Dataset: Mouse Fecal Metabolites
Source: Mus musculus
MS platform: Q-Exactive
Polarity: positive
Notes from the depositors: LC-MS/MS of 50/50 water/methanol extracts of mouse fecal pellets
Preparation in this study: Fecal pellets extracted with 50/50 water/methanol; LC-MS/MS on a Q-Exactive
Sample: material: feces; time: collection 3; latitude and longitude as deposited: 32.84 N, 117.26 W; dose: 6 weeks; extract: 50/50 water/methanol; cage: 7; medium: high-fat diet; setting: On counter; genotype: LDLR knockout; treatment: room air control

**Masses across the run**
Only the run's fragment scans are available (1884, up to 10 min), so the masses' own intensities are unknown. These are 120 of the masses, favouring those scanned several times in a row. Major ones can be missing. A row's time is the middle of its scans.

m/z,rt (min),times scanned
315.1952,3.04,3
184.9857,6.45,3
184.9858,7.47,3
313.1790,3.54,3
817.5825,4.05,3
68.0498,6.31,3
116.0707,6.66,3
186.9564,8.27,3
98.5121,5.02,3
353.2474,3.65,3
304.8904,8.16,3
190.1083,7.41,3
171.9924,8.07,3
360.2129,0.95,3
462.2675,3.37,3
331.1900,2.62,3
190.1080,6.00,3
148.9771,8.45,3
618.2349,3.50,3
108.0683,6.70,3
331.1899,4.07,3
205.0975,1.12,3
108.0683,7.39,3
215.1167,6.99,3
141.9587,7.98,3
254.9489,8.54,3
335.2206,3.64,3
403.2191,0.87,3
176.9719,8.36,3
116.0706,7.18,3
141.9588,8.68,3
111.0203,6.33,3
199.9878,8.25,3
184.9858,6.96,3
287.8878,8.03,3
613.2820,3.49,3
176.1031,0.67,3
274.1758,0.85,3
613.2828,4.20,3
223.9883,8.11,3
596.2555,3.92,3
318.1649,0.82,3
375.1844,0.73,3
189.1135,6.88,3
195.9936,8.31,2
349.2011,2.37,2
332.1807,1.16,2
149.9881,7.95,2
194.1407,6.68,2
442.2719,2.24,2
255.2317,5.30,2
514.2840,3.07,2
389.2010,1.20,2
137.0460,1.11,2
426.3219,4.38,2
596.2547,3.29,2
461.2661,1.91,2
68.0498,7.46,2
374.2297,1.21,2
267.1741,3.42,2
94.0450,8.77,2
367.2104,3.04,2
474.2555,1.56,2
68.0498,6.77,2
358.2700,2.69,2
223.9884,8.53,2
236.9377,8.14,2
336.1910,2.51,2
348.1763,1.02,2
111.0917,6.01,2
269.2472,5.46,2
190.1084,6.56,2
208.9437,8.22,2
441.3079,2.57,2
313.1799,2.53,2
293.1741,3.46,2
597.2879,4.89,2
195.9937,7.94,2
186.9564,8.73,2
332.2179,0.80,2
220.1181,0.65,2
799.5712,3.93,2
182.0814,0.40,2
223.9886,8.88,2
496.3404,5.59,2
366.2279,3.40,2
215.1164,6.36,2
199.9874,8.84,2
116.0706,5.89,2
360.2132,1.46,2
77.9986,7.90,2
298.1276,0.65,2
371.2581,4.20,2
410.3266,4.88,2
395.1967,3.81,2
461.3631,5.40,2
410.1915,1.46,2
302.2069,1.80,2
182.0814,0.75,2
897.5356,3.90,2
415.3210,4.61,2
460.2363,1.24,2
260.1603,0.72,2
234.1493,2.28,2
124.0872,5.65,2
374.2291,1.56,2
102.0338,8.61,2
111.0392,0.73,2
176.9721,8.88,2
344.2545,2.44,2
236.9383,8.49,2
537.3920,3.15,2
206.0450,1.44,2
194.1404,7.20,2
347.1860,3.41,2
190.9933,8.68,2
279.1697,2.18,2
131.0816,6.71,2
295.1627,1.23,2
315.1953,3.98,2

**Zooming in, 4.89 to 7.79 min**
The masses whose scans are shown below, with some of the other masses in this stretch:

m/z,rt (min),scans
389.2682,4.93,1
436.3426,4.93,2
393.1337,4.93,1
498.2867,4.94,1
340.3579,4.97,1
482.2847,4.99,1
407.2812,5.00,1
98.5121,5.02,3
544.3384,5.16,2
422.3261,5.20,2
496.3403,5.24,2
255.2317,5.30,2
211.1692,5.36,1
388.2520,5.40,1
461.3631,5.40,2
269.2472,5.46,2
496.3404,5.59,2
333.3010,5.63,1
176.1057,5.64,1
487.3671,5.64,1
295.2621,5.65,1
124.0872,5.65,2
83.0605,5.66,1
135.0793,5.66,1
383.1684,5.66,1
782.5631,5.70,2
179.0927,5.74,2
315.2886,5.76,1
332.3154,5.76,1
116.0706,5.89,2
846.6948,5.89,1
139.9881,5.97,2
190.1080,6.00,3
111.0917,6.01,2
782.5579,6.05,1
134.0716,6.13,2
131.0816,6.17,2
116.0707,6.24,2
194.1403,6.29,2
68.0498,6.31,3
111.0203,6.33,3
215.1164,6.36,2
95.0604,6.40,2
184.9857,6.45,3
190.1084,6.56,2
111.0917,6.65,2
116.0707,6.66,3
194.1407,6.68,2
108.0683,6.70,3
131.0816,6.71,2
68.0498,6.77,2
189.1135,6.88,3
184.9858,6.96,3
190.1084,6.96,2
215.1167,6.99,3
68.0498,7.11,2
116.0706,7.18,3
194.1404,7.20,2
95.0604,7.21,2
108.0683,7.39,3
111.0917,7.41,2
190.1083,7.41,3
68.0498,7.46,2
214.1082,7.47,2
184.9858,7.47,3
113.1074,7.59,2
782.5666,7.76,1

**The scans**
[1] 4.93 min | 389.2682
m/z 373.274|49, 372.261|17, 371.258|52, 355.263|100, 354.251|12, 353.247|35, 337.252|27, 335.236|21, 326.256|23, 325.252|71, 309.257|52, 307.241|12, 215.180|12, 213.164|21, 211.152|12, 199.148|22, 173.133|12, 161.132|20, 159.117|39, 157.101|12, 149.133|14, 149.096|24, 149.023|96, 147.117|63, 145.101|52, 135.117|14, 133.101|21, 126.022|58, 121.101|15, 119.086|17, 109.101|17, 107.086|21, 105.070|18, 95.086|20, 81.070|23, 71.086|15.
The ion is C24H37O4+.
Peaks: 371.258 C24H35O3+ loss of H2O; 353.247 C24H33O2+ loss of 2 H2O; 335.236 C24H31O+ loss of 3 H2O; 325.252 C23H33O+ loss of CH2O2 + H2O; 309.257 C23H33+ loss of CH4O4; 307.241 C23H31+; 215.180 C16H23+ loss of C8H14O4; 213.164 C16H21+ loss of C8H16O4; 199.148 C15H19+ loss of C9H18O4; 173.133 C13H17+; 161.132 C12H17+; 159.117 C12H15+; 157.101 C12H13+; 149.133 C11H17+; 149.096 C10H13O+; 149.023 C8H5O3+; 147.117 C11H15+; 145.101 C11H13+; 135.117 C10H15+; 133.101 C10H13+; 121.101 C9H13+; 119.086 C9H11+; 109.101 C8H13+; 107.086 C8H11+; 105.070 C8H9+; 95.086 C7H11+; 81.070 C6H9+; 71.086 C5H11+

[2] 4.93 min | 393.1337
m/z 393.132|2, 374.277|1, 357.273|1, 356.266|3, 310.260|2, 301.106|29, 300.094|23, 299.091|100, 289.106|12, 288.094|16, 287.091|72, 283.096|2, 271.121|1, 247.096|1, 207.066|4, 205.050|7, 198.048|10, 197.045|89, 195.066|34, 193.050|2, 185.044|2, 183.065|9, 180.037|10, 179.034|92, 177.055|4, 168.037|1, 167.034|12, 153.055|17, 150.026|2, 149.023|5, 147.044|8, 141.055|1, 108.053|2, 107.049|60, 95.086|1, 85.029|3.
Ion C23H21O6+, likely [M+H]+ of C23H20O6; structure open.
Chance of each structure for C23H20O6 [M+H]+: COc1cc(O)c(Cc2ccccc2O)c(O)c1C(=O)C=Cc1ccc(O)cc1, p=0.17; methylphelligrin A, COc1cc2c(c(O)c1Cc1ccccc1O)C(=O)CC(c1ccc(O)cc1)O2, p=0.14; Methylphelligrin B, COc1cc(O)c2c(c1Cc1ccccc1O)OC(c1ccc(O)cc1)CC2=O, p=0.11; COc1cc(O)c(Cc2ccccc2O)c2c1C(=O)CC(c1ccc(O)cc1)O2 (in silico), p=0.10; other, p=0.48
Peaks: 393.132 C23H21O6+ (precursor); 301.106 C17H17O5+ loss of C6H4O; 299.091 C17H15O5+ loss of C6H6O; 289.106 C16H17O5+ loss of C7H4O; 287.091 C16H15O5+ loss of C7H6O; 205.050 C11H9O4+ loss of C12H12O2; 197.045 C9H9O5+ loss of C14H12O; 195.066 C10H11O4+ loss of C13H10O2; 183.065 C9H11O4+; 179.034 C9H7O4+; 167.034 C8H7O4+; 153.055 C8H9O3+; 149.023 C8H5O3+; 147.044 C9H7O2+; 107.049 C7H7O+

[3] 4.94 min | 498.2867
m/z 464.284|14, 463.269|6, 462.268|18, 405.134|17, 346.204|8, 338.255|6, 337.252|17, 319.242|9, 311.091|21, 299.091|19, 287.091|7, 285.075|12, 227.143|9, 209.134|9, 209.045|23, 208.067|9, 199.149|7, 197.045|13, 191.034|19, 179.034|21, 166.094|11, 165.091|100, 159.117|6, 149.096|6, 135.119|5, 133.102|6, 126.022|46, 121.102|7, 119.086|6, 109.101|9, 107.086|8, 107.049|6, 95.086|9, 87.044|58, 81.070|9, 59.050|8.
Ion C26H44NO6S+, likely [M+H]+ of C26H43NO6S; structure open. A better scan would help confirm this.
Chance of each structure for C26H43NO6S [M+H]+: Cc1c(C)c2c(c(C)c1O)CCC(C)(CCCC(C)CCCC(C)C(=O)NCCS(=O)(=O)O)O2 (in silico), p=0.12; other, p=0.88
Peaks: 462.268 C26H40NO4S+ loss of 2 H2O; 346.204 C17H32NO4S+ loss of C9H12O2; 337.252 C24H33O+; 319.242 C24H31+; 227.143 C16H19O+; 209.134 C16H17+; 209.045 C10H9O5+; 199.149 C15H19+; 197.045 C9H9O5+; 191.034 C10H7O4+; 179.034 C9H7O4+; 165.091 C10H13O2+; 159.117 C12H15+; 149.096 C10H13O+; 133.102 C10H13+; 126.022 C2H8NO3S+; 121.102 C9H13+; 119.086 C9H11+; 109.101 C8H13+; 107.086 C8H11+; 107.049 C7H7O+; 95.086 C7H11+; 87.044 C4H7O2+; 81.070 C6H9+; 59.050 C3H7O+

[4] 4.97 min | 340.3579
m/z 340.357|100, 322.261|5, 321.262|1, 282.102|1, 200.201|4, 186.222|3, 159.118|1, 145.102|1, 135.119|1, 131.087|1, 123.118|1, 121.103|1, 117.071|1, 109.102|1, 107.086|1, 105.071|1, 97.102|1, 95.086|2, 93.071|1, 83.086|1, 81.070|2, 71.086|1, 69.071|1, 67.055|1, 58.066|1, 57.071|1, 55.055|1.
The ion is C22H46NO+. May be an in-source fragment.
Peaks: 340.357 C22H46NO+ (precursor); 200.201 C12H26NO+ loss of C10H20; 186.222 C12H28N+ loss of C10H18O; 109.102 C8H13+; 107.086 C8H11+; 97.102 C7H13+; 95.086 C7H11+; 93.071 C7H9+; 83.086 C6H11+; 81.070 C6H9+; 71.086 C5H11+; 69.071 C5H9+; 67.055 C5H7+; 58.066 C3H8N+; 57.071 C4H9+; 55.055 C4H7+

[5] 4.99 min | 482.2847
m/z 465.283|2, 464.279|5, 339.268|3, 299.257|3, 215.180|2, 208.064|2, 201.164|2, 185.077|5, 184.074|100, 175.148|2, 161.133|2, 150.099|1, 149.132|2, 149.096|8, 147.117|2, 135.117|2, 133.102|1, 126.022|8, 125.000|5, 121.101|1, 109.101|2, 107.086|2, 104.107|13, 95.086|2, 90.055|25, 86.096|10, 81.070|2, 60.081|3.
Probably PC 14:0, C22H44NO8P, as [M+H]+.
Peaks: 464.279 C22H43NO7P+ loss of H2O; 184.074 C5H15NO4P+; 149.096 C10H13O+; 125.000 C2H6O4P+; 104.107 C5H14NO+; 90.055 C3H8NO2+; 86.096 C5H12N+

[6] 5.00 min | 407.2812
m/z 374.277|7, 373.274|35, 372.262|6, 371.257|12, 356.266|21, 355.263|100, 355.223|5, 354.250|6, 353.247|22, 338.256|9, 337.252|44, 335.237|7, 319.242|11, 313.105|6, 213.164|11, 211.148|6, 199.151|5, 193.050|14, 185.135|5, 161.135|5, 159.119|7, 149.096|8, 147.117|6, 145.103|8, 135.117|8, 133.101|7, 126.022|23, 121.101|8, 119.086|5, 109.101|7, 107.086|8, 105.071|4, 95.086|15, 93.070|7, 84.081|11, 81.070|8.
Fragments with one fitting formula: 147.117 C11H15+, 135.117 C10H15+, 133.101 C10H13+, 121.101 C9H13+, 109.101 C8H13+, 107.086 C8H11+, 95.086 C7H11+, 93.070 C7H9+, 84.081 C5H10N+, 81.070 C6H9+. No formula scored well. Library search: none.

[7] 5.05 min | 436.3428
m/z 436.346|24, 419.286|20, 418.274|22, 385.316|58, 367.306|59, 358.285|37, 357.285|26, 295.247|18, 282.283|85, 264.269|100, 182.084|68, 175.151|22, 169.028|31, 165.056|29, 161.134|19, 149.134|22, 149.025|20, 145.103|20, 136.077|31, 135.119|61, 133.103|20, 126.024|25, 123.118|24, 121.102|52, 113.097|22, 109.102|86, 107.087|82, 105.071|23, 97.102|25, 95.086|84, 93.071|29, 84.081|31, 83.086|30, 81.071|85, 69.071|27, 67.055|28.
Best ion formula, uncertain: C26H46NO4+. A better scan would help confirm this.

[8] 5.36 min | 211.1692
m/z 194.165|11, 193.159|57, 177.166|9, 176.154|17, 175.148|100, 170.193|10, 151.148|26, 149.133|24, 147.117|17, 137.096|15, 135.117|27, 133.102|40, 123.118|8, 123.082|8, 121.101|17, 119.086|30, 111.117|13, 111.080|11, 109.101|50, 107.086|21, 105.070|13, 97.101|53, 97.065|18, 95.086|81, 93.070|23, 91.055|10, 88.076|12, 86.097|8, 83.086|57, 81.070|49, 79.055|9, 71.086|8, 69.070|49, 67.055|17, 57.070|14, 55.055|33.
The ion is C13H23O2+.
Peaks: 193.159 C13H21O+ loss of H2O; 175.148 C13H19+ loss of 2 H2O; 151.148 C11H19+ loss of C2H4O2; 149.133 C11H17+ loss of C2H6O2; 147.117 C11H15+; 137.096 C9H13O+ loss of C4H10O; 135.117 C10H15+ loss of C3H8O2; 133.102 C10H13+; 121.101 C9H13+ loss of C4H10O2; 111.117 C8H15+ loss of C5H8O2; 111.080 C7H11O+ loss of C6H12O; 109.101 C8H13+ loss of C5H10O2; 107.086 C8H11+ loss of C5H12O2; 105.070 C8H9+; 97.101 C7H13+ loss of C6H10O2; 97.065 C6H9O+ loss of C7H14O; 95.086 C7H11+ loss of C6H12O2; 93.070 C7H9+ loss of C6H14O2; 91.055 C7H7+; 83.086 C6H11+ loss of C7H12O2; 81.070 C6H9+ loss of C7H14O2; 79.055 C6H7+ loss of C7H16O2; 71.086 C5H11+ loss of C8H12O2; 69.070 C5H9+ loss of C8H14O2; 67.055 C5H7+ loss of C8H16O2; 57.070 C4H9+ loss of C9H14O2; 55.055 C4H7+ loss of C9H16O2

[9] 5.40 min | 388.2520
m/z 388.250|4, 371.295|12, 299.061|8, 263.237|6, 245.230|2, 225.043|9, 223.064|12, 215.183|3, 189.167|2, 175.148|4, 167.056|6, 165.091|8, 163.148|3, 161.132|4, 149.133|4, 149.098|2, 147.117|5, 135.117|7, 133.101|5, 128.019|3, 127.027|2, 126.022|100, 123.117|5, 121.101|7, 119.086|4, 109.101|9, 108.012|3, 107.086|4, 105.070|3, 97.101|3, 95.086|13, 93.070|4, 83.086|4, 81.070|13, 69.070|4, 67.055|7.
Ion C20H38NO4S+, likely [M+H]+ of C20H37NO4S; structure open.
Peaks: 388.250 C20H38NO4S+ (precursor); 263.237 C18H31O+ loss of C2H7NO3S; 165.091 C10H13O2+; 161.132 C12H17+; 149.133 C11H17+; 147.117 C11H15+; 135.117 C10H15+; 133.101 C10H13+; 126.022 C2H8NO3S+; 123.117 C9H15+; 121.101 C9H13+; 109.101 C8H13+; 95.086 C7H11+; 93.070 C7H9+; 81.070 C6H9+; 67.055 C5H7+

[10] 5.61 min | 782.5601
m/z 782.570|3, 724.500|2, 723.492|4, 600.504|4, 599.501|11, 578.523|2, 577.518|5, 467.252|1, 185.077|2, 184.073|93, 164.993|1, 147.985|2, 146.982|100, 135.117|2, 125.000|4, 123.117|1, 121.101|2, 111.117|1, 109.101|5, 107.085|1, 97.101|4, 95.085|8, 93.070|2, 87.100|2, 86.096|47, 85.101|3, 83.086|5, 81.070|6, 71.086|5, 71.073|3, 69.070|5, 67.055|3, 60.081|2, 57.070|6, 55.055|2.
The ion is C42H82NNaO8P+.
Peaks: 782.570 C42H82NNaO8P+ (precursor); 146.982 C2H5NaO4P+; 109.101 C8H13+; 97.101 C7H13+; 95.085 C7H11+; 86.096 C5H12N+; 83.086 C6H11+; 81.070 C6H9+; 71.086 C5H11+; 69.070 C5H9+; 57.070 C4H9+

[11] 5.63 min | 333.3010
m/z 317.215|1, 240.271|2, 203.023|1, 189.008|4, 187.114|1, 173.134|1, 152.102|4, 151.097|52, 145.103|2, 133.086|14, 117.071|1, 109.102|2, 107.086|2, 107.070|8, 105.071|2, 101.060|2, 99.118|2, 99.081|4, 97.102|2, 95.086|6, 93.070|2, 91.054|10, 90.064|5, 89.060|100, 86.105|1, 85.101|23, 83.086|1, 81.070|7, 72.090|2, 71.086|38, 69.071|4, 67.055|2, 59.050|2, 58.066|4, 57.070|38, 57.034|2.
Tentatively 2-[2-(2-tridecoxyethoxy)ethoxy]ethanol, CCCCCCCCCCCCCOCCOCCOCCO or a related isomer (C19H40O4, [M+H]+).
Peaks: 151.097 C6H15O4+ loss of C13H26; 107.070 C4H11O3+; 95.086 C7H11+; 91.054 C7H7+; 85.101 C6H13+; 81.070 C6H9+; 71.086 C5H11+; 57.070 C4H9+

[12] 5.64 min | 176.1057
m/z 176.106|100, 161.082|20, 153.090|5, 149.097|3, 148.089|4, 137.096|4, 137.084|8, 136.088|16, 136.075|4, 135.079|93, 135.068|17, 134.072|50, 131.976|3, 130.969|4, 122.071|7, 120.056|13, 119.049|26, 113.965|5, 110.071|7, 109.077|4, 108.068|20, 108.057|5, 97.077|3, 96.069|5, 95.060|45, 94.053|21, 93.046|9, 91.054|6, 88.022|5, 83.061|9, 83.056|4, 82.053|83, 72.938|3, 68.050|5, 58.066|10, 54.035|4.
Best ion formula, uncertain: C11H14NO+. The call may need more than this one scan.

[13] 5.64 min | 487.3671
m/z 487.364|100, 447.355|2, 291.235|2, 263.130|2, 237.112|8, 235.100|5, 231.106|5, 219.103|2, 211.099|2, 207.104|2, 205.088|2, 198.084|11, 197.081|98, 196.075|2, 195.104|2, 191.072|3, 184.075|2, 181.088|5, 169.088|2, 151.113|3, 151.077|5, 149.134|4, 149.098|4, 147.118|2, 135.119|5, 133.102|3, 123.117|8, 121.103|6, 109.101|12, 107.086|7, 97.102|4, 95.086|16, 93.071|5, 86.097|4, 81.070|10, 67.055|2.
Fragments with one fitting formula: 123.117 C9H15+, 109.101 C8H13+, 107.086 C8H11+, 95.086 C7H11+, 93.071 C7H9+, 81.070 C6H9+. No formula scored well. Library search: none.

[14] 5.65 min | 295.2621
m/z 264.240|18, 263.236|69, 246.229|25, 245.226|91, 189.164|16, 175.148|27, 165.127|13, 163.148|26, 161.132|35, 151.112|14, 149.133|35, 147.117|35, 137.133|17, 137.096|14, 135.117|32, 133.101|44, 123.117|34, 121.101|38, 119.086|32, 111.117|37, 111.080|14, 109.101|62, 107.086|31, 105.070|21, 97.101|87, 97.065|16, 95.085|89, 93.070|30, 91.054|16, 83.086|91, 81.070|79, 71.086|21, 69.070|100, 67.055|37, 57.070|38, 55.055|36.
A weak lead: FA 18:1;O methyl ester, C19H36O3, [M+H-H2O]+.
Peaks: 263.236 C18H31O+ loss of CH4O; 245.226 C18H29+; 165.127 C11H17O+ loss of C8H18O; 163.148 C12H19+ loss of C7H16O2; 161.132 C12H17+; 151.112 C10H15O+ loss of C9H20O; 149.133 C11H17+ loss of C8H18O2; 147.117 C11H15+; 137.133 C10H17+ loss of C9H18O2; 137.096 C9H13O+ loss of C10H22O; 135.117 C10H15+ loss of C9H20O2; 133.101 C10H13+; 123.117 C9H15+ loss of C10H20O2; 121.101 C9H13+ loss of C10H22O2; 119.086 C9H11+; 111.117 C8H15+ loss of C11H20O2; 111.080 C7H11O+ loss of C12H24O; 109.101 C8H13+ loss of C11H22O2; 107.086 C8H11+ loss of C11H24O2; 105.070 C8H9+; 97.101 C7H13+ loss of C12H22O2; 97.065 C6H9O+ loss of C13H26O; 95.085 C7H11+; 93.070 C7H9+; 91.054 C7H7+; 83.086 C6H11+; 81.070 C6H9+; 71.086 C5H11+; 69.070 C5H9+; 67.055 C5H7+; 57.070 C4H9+; 55.055 C4H7+

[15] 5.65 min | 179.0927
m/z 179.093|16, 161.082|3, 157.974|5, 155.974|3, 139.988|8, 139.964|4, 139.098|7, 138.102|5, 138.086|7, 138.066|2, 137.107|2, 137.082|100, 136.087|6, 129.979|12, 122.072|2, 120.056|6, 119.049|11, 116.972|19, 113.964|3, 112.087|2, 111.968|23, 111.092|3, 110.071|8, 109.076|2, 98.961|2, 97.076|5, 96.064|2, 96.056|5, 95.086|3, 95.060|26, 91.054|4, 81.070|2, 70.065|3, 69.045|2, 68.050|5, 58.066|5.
Ion C8H11N4O+, likely [M+H]+ of C8H10N4O; structure open.
Peaks: 179.093 C8H11N4O+ (precursor); 137.082 C6H9N4+ loss of C2H2O; 136.087 C7H10N3+ loss of HNCO; 120.056 C6H6N3+ loss of C2H5NO; 110.071 C5H8N3+ loss of C3H3NO; 97.076 C5H9N2+ loss of C3H2N2O; 96.056 C4H6N3+ loss of C4H5NO; 95.060 C5H7N2+ loss of C3H4N2O; 68.050 C4H6N+ loss of C4H5N3O; 58.066 C3H8N+ loss of C5H3N3O

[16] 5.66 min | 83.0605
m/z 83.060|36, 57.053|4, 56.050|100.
Tentatively Fomepizole, Cc1cn[nH]c1 (C4H6N2, [M+H]+).
Chance of each structure for C4H6N2 [M+H]+: Fomepizole, Cc1cn[nH]c1, p=0.66; 4-methylimidazole, Cc1cnc[nH]1, p=0.09; other, p=0.25
Peaks: 83.060 C4H7N2+ (precursor); 56.050 C3H6N+ loss of HCN

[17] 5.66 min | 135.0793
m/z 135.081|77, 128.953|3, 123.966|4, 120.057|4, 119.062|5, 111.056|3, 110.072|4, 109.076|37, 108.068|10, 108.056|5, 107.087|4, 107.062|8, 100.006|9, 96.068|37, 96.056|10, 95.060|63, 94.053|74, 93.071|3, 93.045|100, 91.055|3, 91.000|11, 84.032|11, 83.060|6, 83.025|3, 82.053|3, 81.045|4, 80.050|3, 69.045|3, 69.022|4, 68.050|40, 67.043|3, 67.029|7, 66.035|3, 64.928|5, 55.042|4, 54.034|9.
Fragments with one fitting formula: 95.060 C5H7N2+, 93.045 C5H5N2+, 68.050 C4H6N+, 67.029 C3H3N2+. No formula scored well. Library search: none.

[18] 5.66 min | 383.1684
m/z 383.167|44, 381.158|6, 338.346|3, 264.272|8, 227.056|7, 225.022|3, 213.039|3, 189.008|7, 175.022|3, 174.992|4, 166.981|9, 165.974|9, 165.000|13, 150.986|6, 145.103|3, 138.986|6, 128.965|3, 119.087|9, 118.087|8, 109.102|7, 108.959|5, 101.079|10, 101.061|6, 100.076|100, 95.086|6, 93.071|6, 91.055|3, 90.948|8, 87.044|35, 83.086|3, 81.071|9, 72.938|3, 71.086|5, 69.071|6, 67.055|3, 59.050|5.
Reads as iron adduct ion (FeC14H35N2O4S+). A better scan would help confirm this.

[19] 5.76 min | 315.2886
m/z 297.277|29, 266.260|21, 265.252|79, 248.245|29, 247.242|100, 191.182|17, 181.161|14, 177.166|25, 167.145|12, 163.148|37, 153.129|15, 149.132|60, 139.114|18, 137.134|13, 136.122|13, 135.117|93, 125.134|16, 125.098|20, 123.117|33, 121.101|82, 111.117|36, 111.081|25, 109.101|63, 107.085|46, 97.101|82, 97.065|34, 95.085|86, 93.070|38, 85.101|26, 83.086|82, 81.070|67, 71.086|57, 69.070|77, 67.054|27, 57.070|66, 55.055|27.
Ion C19H39O3+, likely [M+H]+ of C19H38O3; structure open.
Chance of each structure for C19H38O3 [M+H]+: methyl 8-hydroxyoctadecanoate, CCCCCCCCCCC(O)CCCCCCC(=O)OC, p=0.06; methyl (9R)-9-hydroxyoctadecanoate, CCCCCCCCCC(O)CCCCCCCC(=O)OC, p=0.04; methyl 13-hydroxyoctadecanoate, CCCCCC(O)CCCCCCCCCCCC(=O)OC, p=0.03; Octadecanoic acid, 7-hydroxy-, methyl ester, CCCCCCCCCCCC(O)CCCCCC(=O)OC, p=0.03; other, p=0.84
Peaks: 265.252 C18H33O+; 247.242 C18H31+; 163.148 C12H19+; 149.132 C11H17+; 135.117 C10H15+; 123.117 C9H15+; 121.101 C9H13+; 111.117 C8H15+; 111.081 C7H11O+; 109.101 C8H13+; 107.085 C8H11+; 97.101 C7H13+; 97.065 C6H9O+; 95.085 C7H11+; 93.070 C7H9+; 85.101 C6H13+; 83.086 C6H11+; 81.070 C6H9+; 71.086 C5H11+; 69.070 C5H9+; 67.054 C5H7+; 57.070 C4H9+; 55.055 C4H7+

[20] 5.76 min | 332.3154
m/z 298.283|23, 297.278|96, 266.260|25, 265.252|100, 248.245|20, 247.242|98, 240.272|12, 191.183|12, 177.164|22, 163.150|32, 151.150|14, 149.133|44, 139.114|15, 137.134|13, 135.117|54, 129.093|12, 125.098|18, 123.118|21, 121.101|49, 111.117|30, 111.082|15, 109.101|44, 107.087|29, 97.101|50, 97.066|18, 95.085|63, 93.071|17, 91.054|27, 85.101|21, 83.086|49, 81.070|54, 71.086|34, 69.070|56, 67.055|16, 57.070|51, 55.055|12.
Comes out with scan 19, and the two masses fit one molecule, C19H38O3, as [M+H]+ there and [M+NH4]+ here. The ion is then C19H42NO3+.
Peaks: 297.278 C19H37O2+ loss of H2O + NH3; 265.252 C18H33O+; 247.242 C18H31+; 177.164 C13H21+; 149.133 C11H17+; 135.117 C10H15+; 121.101 C9H13+; 111.117 C8H15+; 109.101 C8H13+; 97.101 C7H13+; 95.085 C7H11+; 93.071 C7H9+; 91.054 C7H7+; 85.101 C6H13+; 83.086 C6H11+; 81.070 C6H9+; 71.086 C5H11+; 69.070 C5H9+; 67.055 C5H7+; 57.070 C4H9+; 55.055 C4H7+

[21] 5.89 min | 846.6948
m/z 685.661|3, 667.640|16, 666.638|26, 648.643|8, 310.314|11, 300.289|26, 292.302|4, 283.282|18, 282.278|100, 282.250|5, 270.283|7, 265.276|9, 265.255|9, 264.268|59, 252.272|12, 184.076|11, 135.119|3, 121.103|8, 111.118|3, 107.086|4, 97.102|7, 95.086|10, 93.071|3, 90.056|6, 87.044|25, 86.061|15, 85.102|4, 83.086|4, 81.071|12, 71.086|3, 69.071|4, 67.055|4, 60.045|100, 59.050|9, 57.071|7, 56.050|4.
Fragments with one fitting formula: 97.102 C7H13+, 95.086 C7H11+, 90.056 C3H8NO2+, 87.044 C4H7O2+, 86.061 C4H8NO+, 81.071 C6H9+, 60.045 C2H6NO+, 59.050 C3H7O+, 57.071 C4H9+. No formula scored well. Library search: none.

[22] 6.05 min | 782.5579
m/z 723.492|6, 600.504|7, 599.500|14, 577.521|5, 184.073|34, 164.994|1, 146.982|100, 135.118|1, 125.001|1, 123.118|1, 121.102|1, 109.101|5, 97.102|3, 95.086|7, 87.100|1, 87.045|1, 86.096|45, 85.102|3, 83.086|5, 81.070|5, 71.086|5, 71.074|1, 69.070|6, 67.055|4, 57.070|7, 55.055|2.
Fragments with one fitting formula: 95.086 C7H11+, 86.096 C5H12N+, 83.086 C6H11+, 81.070 C6H9+, 71.086 C5H11+, 69.070 C5H9+, 57.070 C4H9+. No formula scored well. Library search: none.

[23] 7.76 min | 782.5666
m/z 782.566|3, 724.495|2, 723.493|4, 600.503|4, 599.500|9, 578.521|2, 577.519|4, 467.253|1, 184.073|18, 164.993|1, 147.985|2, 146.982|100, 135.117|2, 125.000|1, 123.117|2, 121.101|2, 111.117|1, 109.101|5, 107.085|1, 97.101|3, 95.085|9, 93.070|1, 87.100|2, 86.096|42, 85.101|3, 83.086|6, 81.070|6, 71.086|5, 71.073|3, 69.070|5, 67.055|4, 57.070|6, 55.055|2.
Best ion formula, uncertain: C42H82NNaO8P+. Class: Glycerophospholipids.
Peaks: 782.566 C42H82NNaO8P+ (precursor); 146.982 C2H5NaO4P+; 109.101 C8H13+; 95.085 C7H11+; 86.096 C5H12N+; 83.086 C6H11+; 81.070 C6H9+; 71.086 C5H11+; 69.070 C5H9+; 57.070 C4H9+

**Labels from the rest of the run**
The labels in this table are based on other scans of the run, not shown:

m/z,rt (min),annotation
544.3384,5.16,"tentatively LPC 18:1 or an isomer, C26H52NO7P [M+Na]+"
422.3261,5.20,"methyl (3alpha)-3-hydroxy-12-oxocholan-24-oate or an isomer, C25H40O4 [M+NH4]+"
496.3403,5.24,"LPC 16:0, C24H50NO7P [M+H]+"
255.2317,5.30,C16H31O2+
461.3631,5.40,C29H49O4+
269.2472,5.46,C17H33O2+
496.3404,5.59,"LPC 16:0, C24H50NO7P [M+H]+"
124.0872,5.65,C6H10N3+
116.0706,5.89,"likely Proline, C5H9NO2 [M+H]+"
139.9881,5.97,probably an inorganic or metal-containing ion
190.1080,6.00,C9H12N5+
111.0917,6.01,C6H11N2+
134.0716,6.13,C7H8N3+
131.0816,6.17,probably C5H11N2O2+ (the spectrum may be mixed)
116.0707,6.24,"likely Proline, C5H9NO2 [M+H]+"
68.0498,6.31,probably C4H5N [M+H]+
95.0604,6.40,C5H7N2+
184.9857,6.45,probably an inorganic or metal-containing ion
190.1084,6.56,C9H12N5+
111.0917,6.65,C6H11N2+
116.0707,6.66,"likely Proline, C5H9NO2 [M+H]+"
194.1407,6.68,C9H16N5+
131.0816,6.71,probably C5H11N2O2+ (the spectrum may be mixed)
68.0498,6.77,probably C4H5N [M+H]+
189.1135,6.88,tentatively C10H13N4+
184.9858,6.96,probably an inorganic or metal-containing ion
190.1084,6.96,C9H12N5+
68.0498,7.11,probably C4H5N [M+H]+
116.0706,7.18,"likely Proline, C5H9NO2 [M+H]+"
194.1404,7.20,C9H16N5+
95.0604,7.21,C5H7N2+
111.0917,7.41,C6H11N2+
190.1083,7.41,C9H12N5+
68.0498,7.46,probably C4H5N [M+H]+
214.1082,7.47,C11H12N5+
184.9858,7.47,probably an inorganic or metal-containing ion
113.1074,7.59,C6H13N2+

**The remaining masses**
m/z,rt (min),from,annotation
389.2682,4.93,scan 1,C24H37O4+
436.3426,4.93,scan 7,tentatively C26H46NO4+
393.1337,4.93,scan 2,probably C23H20O6 [M+H]+
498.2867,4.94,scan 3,probably C26H43NO6S [M+H]+
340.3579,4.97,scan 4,C22H46NO+
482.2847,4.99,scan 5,"likely PC 14:0, C22H44NO8P [M+H]+"
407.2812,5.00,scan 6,no label
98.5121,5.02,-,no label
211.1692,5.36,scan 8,C13H23O2+
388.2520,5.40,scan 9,probably C20H37NO4S [M+H]+
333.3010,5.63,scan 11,"tentatively 2-[2-(2-tridecoxyethoxy)ethoxy]ethanol or an isomer, C19H40O4 [M+H]+, usually a lab contaminant"
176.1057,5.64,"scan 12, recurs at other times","tentatively C11H14NO+ (perhaps background, or a peak's tail)"
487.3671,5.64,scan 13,no label
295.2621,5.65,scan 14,"tentatively FA 18:1;O methyl ester, C19H36O3 [M+H-H2O]+"
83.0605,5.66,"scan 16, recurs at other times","tentatively Fomepizole, C4H6N2 [M+H]+ (perhaps background, or a peak's tail)"
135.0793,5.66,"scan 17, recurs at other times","no label (perhaps background, or a peak's tail)"
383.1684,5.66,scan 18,probably an iron adduct ion
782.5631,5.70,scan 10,C42H82NNaO8P+
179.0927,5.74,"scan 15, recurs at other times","probably C8H10N4O [M+H]+ (perhaps background, or a peak's tail)"
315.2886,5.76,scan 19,probably C19H38O3 [M+H]+
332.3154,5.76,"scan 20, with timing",probably [M+NH4]+ of the molecule that gives 315.2886 (C19H38O3)
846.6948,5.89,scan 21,no label
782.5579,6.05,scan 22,no label
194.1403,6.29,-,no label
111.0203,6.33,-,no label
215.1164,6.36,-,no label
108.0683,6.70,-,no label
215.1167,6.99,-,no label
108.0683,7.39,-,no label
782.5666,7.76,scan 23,tentatively C42H82NNaO8P+

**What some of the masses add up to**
- At 5.76 min, 2 masses probably come from one molecule, C19H38O3: 315.2886 [M+H]+ and 332.3154 [M+NH4]+.